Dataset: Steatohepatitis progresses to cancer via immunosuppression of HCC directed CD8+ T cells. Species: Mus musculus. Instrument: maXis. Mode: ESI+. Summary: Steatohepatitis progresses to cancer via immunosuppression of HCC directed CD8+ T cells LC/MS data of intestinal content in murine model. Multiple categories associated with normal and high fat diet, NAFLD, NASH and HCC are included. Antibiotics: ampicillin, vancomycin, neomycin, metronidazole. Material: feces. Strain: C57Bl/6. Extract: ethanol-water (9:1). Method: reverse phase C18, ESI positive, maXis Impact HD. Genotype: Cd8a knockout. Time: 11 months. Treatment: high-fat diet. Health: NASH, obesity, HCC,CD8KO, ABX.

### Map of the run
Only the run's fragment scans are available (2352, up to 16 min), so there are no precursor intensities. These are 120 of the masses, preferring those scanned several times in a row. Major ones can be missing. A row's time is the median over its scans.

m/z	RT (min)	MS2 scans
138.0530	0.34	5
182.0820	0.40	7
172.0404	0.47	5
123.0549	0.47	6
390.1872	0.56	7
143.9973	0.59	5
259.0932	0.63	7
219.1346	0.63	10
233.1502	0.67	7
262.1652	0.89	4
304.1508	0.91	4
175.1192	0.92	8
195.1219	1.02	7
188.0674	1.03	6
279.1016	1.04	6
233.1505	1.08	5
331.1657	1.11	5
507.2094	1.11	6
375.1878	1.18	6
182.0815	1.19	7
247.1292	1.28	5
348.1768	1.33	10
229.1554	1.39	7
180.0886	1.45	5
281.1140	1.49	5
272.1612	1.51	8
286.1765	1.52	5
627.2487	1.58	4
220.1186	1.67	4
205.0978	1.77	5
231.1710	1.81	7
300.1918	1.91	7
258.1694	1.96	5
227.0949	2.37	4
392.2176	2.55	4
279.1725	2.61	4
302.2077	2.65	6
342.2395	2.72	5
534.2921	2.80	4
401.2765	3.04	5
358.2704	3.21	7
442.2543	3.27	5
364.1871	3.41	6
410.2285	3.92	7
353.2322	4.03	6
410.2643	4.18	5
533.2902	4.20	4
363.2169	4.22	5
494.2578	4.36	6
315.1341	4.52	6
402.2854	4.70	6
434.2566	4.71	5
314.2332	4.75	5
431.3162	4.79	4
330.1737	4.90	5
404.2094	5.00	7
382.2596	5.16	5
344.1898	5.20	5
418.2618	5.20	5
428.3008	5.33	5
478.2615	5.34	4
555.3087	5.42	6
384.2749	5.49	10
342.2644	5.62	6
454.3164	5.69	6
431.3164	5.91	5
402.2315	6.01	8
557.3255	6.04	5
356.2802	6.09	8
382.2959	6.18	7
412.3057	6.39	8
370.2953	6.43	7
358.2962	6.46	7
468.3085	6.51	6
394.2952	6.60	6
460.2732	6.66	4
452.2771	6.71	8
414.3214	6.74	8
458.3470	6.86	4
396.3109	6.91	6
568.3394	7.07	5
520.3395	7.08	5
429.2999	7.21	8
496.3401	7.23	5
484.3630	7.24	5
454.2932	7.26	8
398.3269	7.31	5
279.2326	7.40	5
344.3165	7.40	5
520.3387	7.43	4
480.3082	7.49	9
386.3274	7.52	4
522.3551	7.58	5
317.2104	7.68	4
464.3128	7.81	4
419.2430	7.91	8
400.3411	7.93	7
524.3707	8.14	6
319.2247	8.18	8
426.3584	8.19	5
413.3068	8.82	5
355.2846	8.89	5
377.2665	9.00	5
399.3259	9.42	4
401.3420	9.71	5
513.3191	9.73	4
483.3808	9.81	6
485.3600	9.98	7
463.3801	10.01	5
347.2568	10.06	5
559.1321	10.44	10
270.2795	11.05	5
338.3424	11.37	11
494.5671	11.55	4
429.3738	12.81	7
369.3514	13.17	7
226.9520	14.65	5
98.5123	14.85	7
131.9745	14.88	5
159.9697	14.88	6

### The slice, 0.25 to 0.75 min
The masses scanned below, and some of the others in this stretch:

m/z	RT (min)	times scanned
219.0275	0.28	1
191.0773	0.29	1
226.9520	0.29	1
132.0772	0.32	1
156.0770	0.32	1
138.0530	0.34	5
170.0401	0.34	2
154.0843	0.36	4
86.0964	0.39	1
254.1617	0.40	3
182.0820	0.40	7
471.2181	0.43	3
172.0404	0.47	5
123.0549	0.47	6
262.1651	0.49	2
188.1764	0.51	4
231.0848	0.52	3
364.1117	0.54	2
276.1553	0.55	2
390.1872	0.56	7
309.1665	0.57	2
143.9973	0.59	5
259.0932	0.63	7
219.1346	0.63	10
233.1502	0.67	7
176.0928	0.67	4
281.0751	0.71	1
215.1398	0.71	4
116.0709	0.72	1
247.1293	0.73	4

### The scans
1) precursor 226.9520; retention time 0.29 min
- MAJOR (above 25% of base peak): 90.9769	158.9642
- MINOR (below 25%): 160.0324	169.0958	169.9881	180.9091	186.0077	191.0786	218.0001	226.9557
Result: Reads as salt cluster ion. A better scan would help confirm this.

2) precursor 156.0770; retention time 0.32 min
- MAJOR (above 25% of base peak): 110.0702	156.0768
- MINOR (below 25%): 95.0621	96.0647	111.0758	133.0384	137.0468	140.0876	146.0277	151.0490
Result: [M+H]+ of C6H9N3O2, probably histidine, NC(Cc1c[nH]cn1)C(=O)O. A better scan would help confirm this.
Fragment ions: m/z 156.0768 precursor; m/z 110.0702 C5H8N3+ histidine immonium; m/z 95.0621 C5H7N2+
Structure candidates for C6H9N3O2 [M+H]+, most likely first: histidine, NC(Cc1c[nH]cn1)C(=O)O, p=0.84; other, p=0.16

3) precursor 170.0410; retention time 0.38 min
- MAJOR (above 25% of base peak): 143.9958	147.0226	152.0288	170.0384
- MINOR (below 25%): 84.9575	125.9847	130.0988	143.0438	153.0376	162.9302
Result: No formula scored well. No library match.

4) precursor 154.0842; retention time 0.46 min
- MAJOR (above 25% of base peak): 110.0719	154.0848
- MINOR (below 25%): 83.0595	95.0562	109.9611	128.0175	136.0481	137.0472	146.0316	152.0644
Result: Tentative composition C6H13NNaO2+. A better scan would help confirm this.

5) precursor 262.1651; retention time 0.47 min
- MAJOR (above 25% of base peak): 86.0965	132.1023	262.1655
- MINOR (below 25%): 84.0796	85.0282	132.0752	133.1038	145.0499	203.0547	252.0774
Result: Fragments with one fitting formula: 86.0965 C5H12N+, 84.0796 C5H10N+. Tentative formulas, best first: C12H24NO5+, score 0.44. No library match.

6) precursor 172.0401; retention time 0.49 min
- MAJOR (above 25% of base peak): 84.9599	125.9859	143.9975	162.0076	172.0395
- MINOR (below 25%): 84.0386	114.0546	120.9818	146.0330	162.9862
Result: Ion formula C5H11NNaO2S+; adduct and structure open. This ion alone may not settle the call.

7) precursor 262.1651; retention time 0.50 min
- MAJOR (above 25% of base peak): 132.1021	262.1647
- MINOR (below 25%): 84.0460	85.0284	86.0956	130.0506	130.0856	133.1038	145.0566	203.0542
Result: Tentative composition C12H24NO5+.
Fragment ions: m/z 262.1647 precursor; m/z 132.1021 C6H14NO2+; m/z 130.0856 C6H12NO2+; m/z 130.0506 C5H8NO3+; m/z 86.0956 C5H12N+; m/z 85.0284 C4H5O2+; m/z 84.0460 C4H6NO+

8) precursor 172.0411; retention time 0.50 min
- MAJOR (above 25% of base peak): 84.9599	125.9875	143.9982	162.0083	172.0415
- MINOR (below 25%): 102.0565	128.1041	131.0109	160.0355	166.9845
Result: Ion formula C5H11NNaO2S+; adduct and structure open. This ion alone may not settle the call.

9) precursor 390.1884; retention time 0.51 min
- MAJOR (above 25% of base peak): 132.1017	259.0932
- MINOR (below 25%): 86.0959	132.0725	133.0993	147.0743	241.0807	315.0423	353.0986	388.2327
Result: Ion C16H28N3O8+, likely [M+H]+ of C16H27N3O8; structure open. A better scan would help confirm this.
Fragment ions: m/z 259.0932 C10H15N2O6+; m/z 241.0807 C10H13N2O5+; m/z 132.1017 C6H14NO2+; m/z 86.0959 C5H12N+

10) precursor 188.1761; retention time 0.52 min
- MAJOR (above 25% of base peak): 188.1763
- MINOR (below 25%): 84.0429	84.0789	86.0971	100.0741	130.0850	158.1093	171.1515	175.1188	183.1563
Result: Tentative composition C9H22N3O+. A better scan would help confirm this.

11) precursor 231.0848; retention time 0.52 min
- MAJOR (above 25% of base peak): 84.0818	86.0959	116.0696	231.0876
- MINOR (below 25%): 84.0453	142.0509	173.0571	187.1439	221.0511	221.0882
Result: Fragments with one fitting formula: 84.0818 C5H10N+, 84.0453 C4H6NO+. No formula scored well. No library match.

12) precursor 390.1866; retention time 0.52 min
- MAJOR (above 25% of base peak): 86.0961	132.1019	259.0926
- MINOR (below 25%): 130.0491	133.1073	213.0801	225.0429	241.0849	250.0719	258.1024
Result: Ion C16H28N3O8+, likely [M+H]+ of C16H27N3O8; structure open. A better scan would help confirm this.
Fragment ions: m/z 259.0926 C10H15N2O6+; m/z 241.0849 C15H13O3+; m/z 132.1019 C6H14NO2+; m/z 130.0491 C5H8NO3+; m/z 86.0961 C5H12N+

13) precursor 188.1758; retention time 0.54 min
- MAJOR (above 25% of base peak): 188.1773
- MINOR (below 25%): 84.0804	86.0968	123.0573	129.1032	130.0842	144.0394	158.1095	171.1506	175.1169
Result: Tentative composition C9H22N3O+. A better scan would help confirm this.

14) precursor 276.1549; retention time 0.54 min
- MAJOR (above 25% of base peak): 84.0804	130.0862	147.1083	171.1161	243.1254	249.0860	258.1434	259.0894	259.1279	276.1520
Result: Tentative composition C11H22N3O5+.

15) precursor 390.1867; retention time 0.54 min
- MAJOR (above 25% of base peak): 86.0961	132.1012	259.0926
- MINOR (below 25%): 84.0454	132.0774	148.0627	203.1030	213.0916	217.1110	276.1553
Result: Ion C16H28N3O8+, likely [M+H]+ of C16H27N3O8; structure open. A better scan would help confirm this.
Fragment ions: m/z 276.1553 C11H22N3O5+; m/z 259.0926 C10H15N2O6+; m/z 213.0916 C14H13O2+; m/z 203.1030 C8H15N2O4+; m/z 132.1012 C6H14NO2+; m/z 132.0774 C4H10N3O2+; m/z 86.0961 C5H12N+; m/z 84.0454 C4H6NO+

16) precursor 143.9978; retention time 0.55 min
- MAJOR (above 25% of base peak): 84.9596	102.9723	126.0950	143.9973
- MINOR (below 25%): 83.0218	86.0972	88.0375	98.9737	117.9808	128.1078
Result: Tentative composition C3H8Cl2NO+. This ion alone may not settle the call.

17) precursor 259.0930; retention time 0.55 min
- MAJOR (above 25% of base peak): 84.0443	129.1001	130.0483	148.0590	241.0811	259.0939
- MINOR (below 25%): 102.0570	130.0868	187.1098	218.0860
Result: Ion C10H15N2O6+, likely [M+H]+ of C10H14N2O6; structure open.
Fragment ions: m/z 259.0939 precursor; m/z 241.0811 C10H13N2O5+; m/z 148.0590 C5H10NO4+; m/z 130.0868 C6H12NO2+; m/z 130.0483 C5H8NO3+; m/z 84.0443 C4H6NO+
Structure candidates for C10H14N2O6 [M+H]+, most likely first: O=C(O)CCC1N=C(O)C(CCC(=O)O)N=C1O, p=0.38; PyroGlu-Glu, O=C(O)CCC(NC(=O)C1CCC(=O)N1)C(=O)O, p=0.10; other, p=0.52

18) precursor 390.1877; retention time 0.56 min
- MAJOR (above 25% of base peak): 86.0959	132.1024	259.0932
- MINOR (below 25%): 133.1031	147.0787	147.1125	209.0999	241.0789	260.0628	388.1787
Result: Ion C16H28N3O8+, likely [M+H]+ of C16H27N3O8; structure open. A better scan would help confirm this.
Fragment ions: m/z 259.0932 C10H15N2O6+; m/z 147.1125 C6H15N2O2+; m/z 132.1024 C6H14NO2+; m/z 86.0959 C5H12N+

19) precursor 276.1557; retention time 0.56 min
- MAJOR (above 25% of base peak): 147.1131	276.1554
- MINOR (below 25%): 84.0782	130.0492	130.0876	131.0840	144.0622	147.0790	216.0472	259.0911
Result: Neutral losses: C5H7NO3 to 147.1131. Fragments with one fitting formula: 130.0876 C6H12NO2+. No formula scored well. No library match.

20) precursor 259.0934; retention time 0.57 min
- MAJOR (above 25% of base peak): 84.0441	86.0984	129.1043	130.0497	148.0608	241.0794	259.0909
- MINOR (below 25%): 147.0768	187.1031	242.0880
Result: Tentative composition C10H15N2O6+.
Fragment ions: m/z 259.0909 precursor; m/z 241.0794 C10H13N2O5+; m/z 148.0608 C5H10NO4+; m/z 147.0768 C5H11N2O3+; m/z 130.0497 C5H8NO3+; m/z 84.0441 C4H6NO+
Structure candidates, most likely first: O=C(O)CCC1N=C(O)C(CCC(=O)O)N=C1O as [M+H]+, p=0.20; .gamma.-Glutamyl-L-glutamic Acid, NC(CCC(=O)NC(CCC(=O)O)C(=O)O)C(=O)O as [M+H-H2O]+, p=0.08; PyroGlu-Glu, O=C(O)CCC(NC(=O)C1CCC(=O)N1)C(=O)O as [M+H]+, p=0.07; other, p=0.65

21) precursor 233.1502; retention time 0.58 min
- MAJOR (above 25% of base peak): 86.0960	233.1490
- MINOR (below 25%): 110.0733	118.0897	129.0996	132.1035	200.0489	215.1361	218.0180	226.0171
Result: Ion C10H21N2O4+, likely [M+H]+ of C10H20N2O4; structure open.
Fragment ions: m/z 233.1490 precursor; m/z 132.1035 C6H14NO2+; m/z 86.0960 C5H12N+

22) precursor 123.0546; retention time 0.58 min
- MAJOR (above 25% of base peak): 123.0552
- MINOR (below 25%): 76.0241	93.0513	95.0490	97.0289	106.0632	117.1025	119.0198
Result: Ion formula C6H7N2O+; adduct and structure open. A better scan would help confirm this.

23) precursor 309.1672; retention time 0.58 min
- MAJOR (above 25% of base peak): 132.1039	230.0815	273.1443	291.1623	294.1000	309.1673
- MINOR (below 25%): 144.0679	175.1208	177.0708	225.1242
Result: Tentative composition C12H25N2O7+. This spectrum alone may not be enough to confirm it.

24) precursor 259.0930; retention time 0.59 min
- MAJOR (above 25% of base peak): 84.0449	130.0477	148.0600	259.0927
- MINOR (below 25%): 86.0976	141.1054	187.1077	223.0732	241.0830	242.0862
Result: Tentative composition C10H15N2O6+. Class: Carboxylic acids and derivatives.
Fragment ions: m/z 259.0927 precursor; m/z 241.0830 C10H13N2O5+; m/z 223.0732 C10H11N2O4+; m/z 187.1077 C8H15N2O3+; m/z 148.0600 C5H10NO4+; m/z 86.0976 C5H12N+; m/z 84.0449 C4H6NO+

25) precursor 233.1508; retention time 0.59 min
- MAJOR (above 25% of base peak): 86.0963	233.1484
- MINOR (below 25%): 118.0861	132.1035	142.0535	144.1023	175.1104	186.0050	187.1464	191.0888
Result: Ion C10H21N2O4+, likely [M+H]+ of C10H20N2O4; structure open.

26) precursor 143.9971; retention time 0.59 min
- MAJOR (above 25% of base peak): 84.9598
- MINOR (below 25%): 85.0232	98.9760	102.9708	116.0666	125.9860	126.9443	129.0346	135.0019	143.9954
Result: Tentative composition C3H8Cl2NO+. This ion alone may not settle the call.
Fragment ions: m/z 125.9860 C3H6Cl2N+; m/z 98.9760 C2H5Cl2+; m/z 84.9598 CH3Cl2+

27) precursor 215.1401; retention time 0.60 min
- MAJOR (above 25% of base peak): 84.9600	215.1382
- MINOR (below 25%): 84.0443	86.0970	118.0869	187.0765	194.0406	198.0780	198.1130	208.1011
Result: Ion formula C10H19N2O3+; adduct and structure open. A better scan would help confirm this.

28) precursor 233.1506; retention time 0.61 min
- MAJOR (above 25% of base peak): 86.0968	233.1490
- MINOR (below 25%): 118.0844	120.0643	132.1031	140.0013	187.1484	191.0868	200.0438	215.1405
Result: Ion C10H21N2O4+, likely [M+H]+ of C10H20N2O4; structure open.
Fragment ions: m/z 233.1490 precursor; m/z 215.1405 C10H19N2O3+; m/z 132.1031 C6H14NO2+; m/z 120.0643 C4H10NO3+; m/z 86.0968 C5H12N+

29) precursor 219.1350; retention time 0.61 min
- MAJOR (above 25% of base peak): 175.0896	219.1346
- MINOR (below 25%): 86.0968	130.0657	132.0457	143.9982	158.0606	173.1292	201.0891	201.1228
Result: Ion formula C9H19N2O4+; adduct and structure open. A better scan would help confirm this.

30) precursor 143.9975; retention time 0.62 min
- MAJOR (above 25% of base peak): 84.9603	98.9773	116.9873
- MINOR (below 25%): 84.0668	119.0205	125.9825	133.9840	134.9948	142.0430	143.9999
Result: Tentative composition C3H8Cl2NO+. This ion alone may not settle the call.
Fragment ions: m/z 98.9773 C2H5Cl2+; m/z 84.9603 CH3Cl2+

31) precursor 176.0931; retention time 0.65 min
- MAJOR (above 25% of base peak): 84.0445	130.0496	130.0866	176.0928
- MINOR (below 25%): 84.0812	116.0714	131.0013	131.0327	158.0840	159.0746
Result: [M+H]+ of C7H13NO4, probably Poly(gamma-ethyl L-glutamate), CCOC(=O)CCC(N)C(=O)O.
Fragment ions: m/z 176.0928 precursor; m/z 131.0327 C5H7O4+; m/z 130.0866 C6H12NO2+; m/z 130.0496 C5H8NO3+; m/z 116.0714 C5H10NO2+; m/z 84.0812 C5H10N+; m/z 84.0445 C4H6NO+
Structure candidates for C7H13NO4 [M+H]+, most likely first: Poly(gamma-ethyl L-glutamate), CCOC(=O)CCC(N)C(=O)O, p=0.72; other, p=0.28

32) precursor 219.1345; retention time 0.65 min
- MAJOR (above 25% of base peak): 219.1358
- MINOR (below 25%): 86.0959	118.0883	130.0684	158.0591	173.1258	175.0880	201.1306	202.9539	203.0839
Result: Tentative composition C9H19N2O4+. A better scan would help confirm this.

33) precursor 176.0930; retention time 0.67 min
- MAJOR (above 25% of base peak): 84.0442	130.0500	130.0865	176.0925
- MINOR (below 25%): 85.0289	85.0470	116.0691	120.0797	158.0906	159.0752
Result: [M+H]+ of C7H13NO4; best candidate, uncertain: Poly(gamma-ethyl L-glutamate), CCOC(=O)CCC(N)C(=O)O.
Fragment ions: m/z 176.0925 precursor; m/z 130.0865 C6H12NO2+; m/z 130.0500 C5H8NO3+; m/z 116.0691 C5H10NO2+; m/z 85.0289 C4H5O2+; m/z 84.0442 C4H6NO+
Structure candidates for C7H13NO4 [M+H]+, most likely first: Poly(gamma-ethyl L-glutamate), CCOC(=O)CCC(N)C(=O)O, p=0.65; other, p=0.35

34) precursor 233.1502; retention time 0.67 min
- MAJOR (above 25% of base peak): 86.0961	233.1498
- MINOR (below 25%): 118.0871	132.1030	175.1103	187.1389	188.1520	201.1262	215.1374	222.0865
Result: Ion C10H21N2O4+, likely [M+H]+ of C10H20N2O4; structure open.
Fragment ions: m/z 233.1498 precursor; m/z 215.1374 C10H19N2O3+; m/z 132.1030 C6H14NO2+; m/z 118.0871 C5H12NO2+; m/z 86.0961 C5H12N+

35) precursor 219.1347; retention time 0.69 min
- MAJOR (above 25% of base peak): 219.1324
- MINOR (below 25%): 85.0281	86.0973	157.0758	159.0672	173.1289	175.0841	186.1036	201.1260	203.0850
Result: Ion formula C9H19N2O4+; adduct and structure open. A better scan would help confirm this.

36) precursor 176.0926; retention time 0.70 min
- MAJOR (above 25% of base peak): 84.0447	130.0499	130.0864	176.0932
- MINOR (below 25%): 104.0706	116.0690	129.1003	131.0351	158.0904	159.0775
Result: [M+H]+ of C7H13NO4; best candidate, uncertain: Poly(gamma-ethyl L-glutamate), CCOC(=O)CCC(N)C(=O)O. Class: Carboxylic acids and derivatives.
Fragment ions: m/z 176.0932 precursor; m/z 131.0351 C5H7O4+; m/z 130.0864 C6H12NO2+; m/z 130.0499 C5H8NO3+; m/z 116.0690 C5H10NO2+; m/z 84.0447 C4H6NO+
Structure candidates for C7H13NO4 [M+H]+, most likely first: Poly(gamma-ethyl L-glutamate), CCOC(=O)CCC(N)C(=O)O, p=0.58; 2-(ethylamino)pentanedioic acid, CCNC(CCC(=O)O)C(=O)O, p=0.04; 4-amino-5-ethoxy-5-oxopentanoic acid, CCOC(=O)C(N)CCC(=O)O, p=0.03; other, p=0.35

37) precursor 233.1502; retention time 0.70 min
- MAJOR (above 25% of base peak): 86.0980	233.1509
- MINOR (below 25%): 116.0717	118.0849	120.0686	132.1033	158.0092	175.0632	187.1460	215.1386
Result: Ion C10H21N2O4+, likely [M+H]+ of C10H20N2O4; structure open.
Fragment ions: m/z 233.1509 precursor; m/z 215.1386 C10H19N2O3+; m/z 187.1460 C9H19N2O2+; m/z 132.1033 C6H14NO2+; m/z 118.0849 C5H12NO2+; m/z 116.0717 C5H10NO2+; m/z 86.0980 C5H12N+

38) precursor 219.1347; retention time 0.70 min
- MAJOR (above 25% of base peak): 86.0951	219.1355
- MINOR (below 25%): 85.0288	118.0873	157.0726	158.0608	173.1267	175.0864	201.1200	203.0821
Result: Tentative composition C9H19N2O4+.

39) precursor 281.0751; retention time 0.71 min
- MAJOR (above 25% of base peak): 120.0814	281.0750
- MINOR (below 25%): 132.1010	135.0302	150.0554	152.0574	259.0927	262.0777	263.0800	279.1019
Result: Appears at about the same time as scan 17, and together they fit one molecule, C10H14N2O6, as [M+H]+ there and [M+Na]+ here. The ion is then C10H14N2NaO6+.
Fragment ions: m/z 281.0750 precursor; m/z 150.0554 C8H8NO2+; m/z 135.0302 C4H7O5+; m/z 120.0814 C8H10N+

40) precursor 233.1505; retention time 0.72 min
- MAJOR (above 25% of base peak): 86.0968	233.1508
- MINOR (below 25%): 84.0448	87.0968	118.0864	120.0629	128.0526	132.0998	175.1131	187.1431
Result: Ion C10H21N2O4+, likely [M+H]+ of C10H20N2O4; structure open.
Fragment ions: m/z 233.1508 precursor; m/z 187.1431 C9H19N2O2+; m/z 118.0864 C5H12NO2+; m/z 86.0968 C5H12N+; m/z 84.0448 C4H6NO+

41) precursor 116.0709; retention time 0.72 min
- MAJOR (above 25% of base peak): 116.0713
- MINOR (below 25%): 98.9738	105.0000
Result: Tentative composition C5H10NO2+. Possibly formed in the source.

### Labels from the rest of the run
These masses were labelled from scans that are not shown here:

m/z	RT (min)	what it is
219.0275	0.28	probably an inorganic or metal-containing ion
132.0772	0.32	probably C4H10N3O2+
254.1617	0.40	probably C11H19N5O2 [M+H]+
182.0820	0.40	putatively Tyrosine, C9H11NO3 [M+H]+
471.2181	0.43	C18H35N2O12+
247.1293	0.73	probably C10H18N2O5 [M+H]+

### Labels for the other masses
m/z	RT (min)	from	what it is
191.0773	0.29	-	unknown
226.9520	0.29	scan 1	probably a salt cluster ion
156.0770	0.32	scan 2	likely histidine, C6H9N3O2 [M+H]+
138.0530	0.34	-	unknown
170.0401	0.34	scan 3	unknown
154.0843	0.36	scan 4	tentatively C6H13NNaO2+
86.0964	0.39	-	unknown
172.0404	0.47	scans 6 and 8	probably C5H11NNaO2S+
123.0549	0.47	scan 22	probably C6H7N2O+
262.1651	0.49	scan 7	tentatively C12H24NO5+
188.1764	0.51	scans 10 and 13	tentatively C9H22N3O+
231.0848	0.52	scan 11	unknown
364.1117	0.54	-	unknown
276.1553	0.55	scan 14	tentatively C11H22N3O5+
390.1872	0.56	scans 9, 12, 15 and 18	probably C16H27N3O8 [M+H]+
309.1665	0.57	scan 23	tentatively C12H25N2O7+
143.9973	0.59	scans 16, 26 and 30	tentatively C3H8Cl2NO+
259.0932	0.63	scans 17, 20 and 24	probably C10H14N2O6 [M+H]+
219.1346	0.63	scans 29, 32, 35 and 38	probably C9H19N2O4+
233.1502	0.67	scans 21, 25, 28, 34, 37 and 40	probably C10H20N2O4 [M+H]+
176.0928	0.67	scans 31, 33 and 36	likely Poly(gamma-ethyl L-glutamate), C7H13NO4 [M+H]+
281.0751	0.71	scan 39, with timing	probably [M+Na]+ of the molecule that gives 259.0932 (C10H14N2O6)
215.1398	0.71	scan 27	probably C10H19N2O3+
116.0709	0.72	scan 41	tentatively C5H10NO2+

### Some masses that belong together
- At 0.63 min, 2 masses probably come from one molecule, C10H14N2O6: 259.0932 [M+H]+ and 281.0751 [M+Na]+.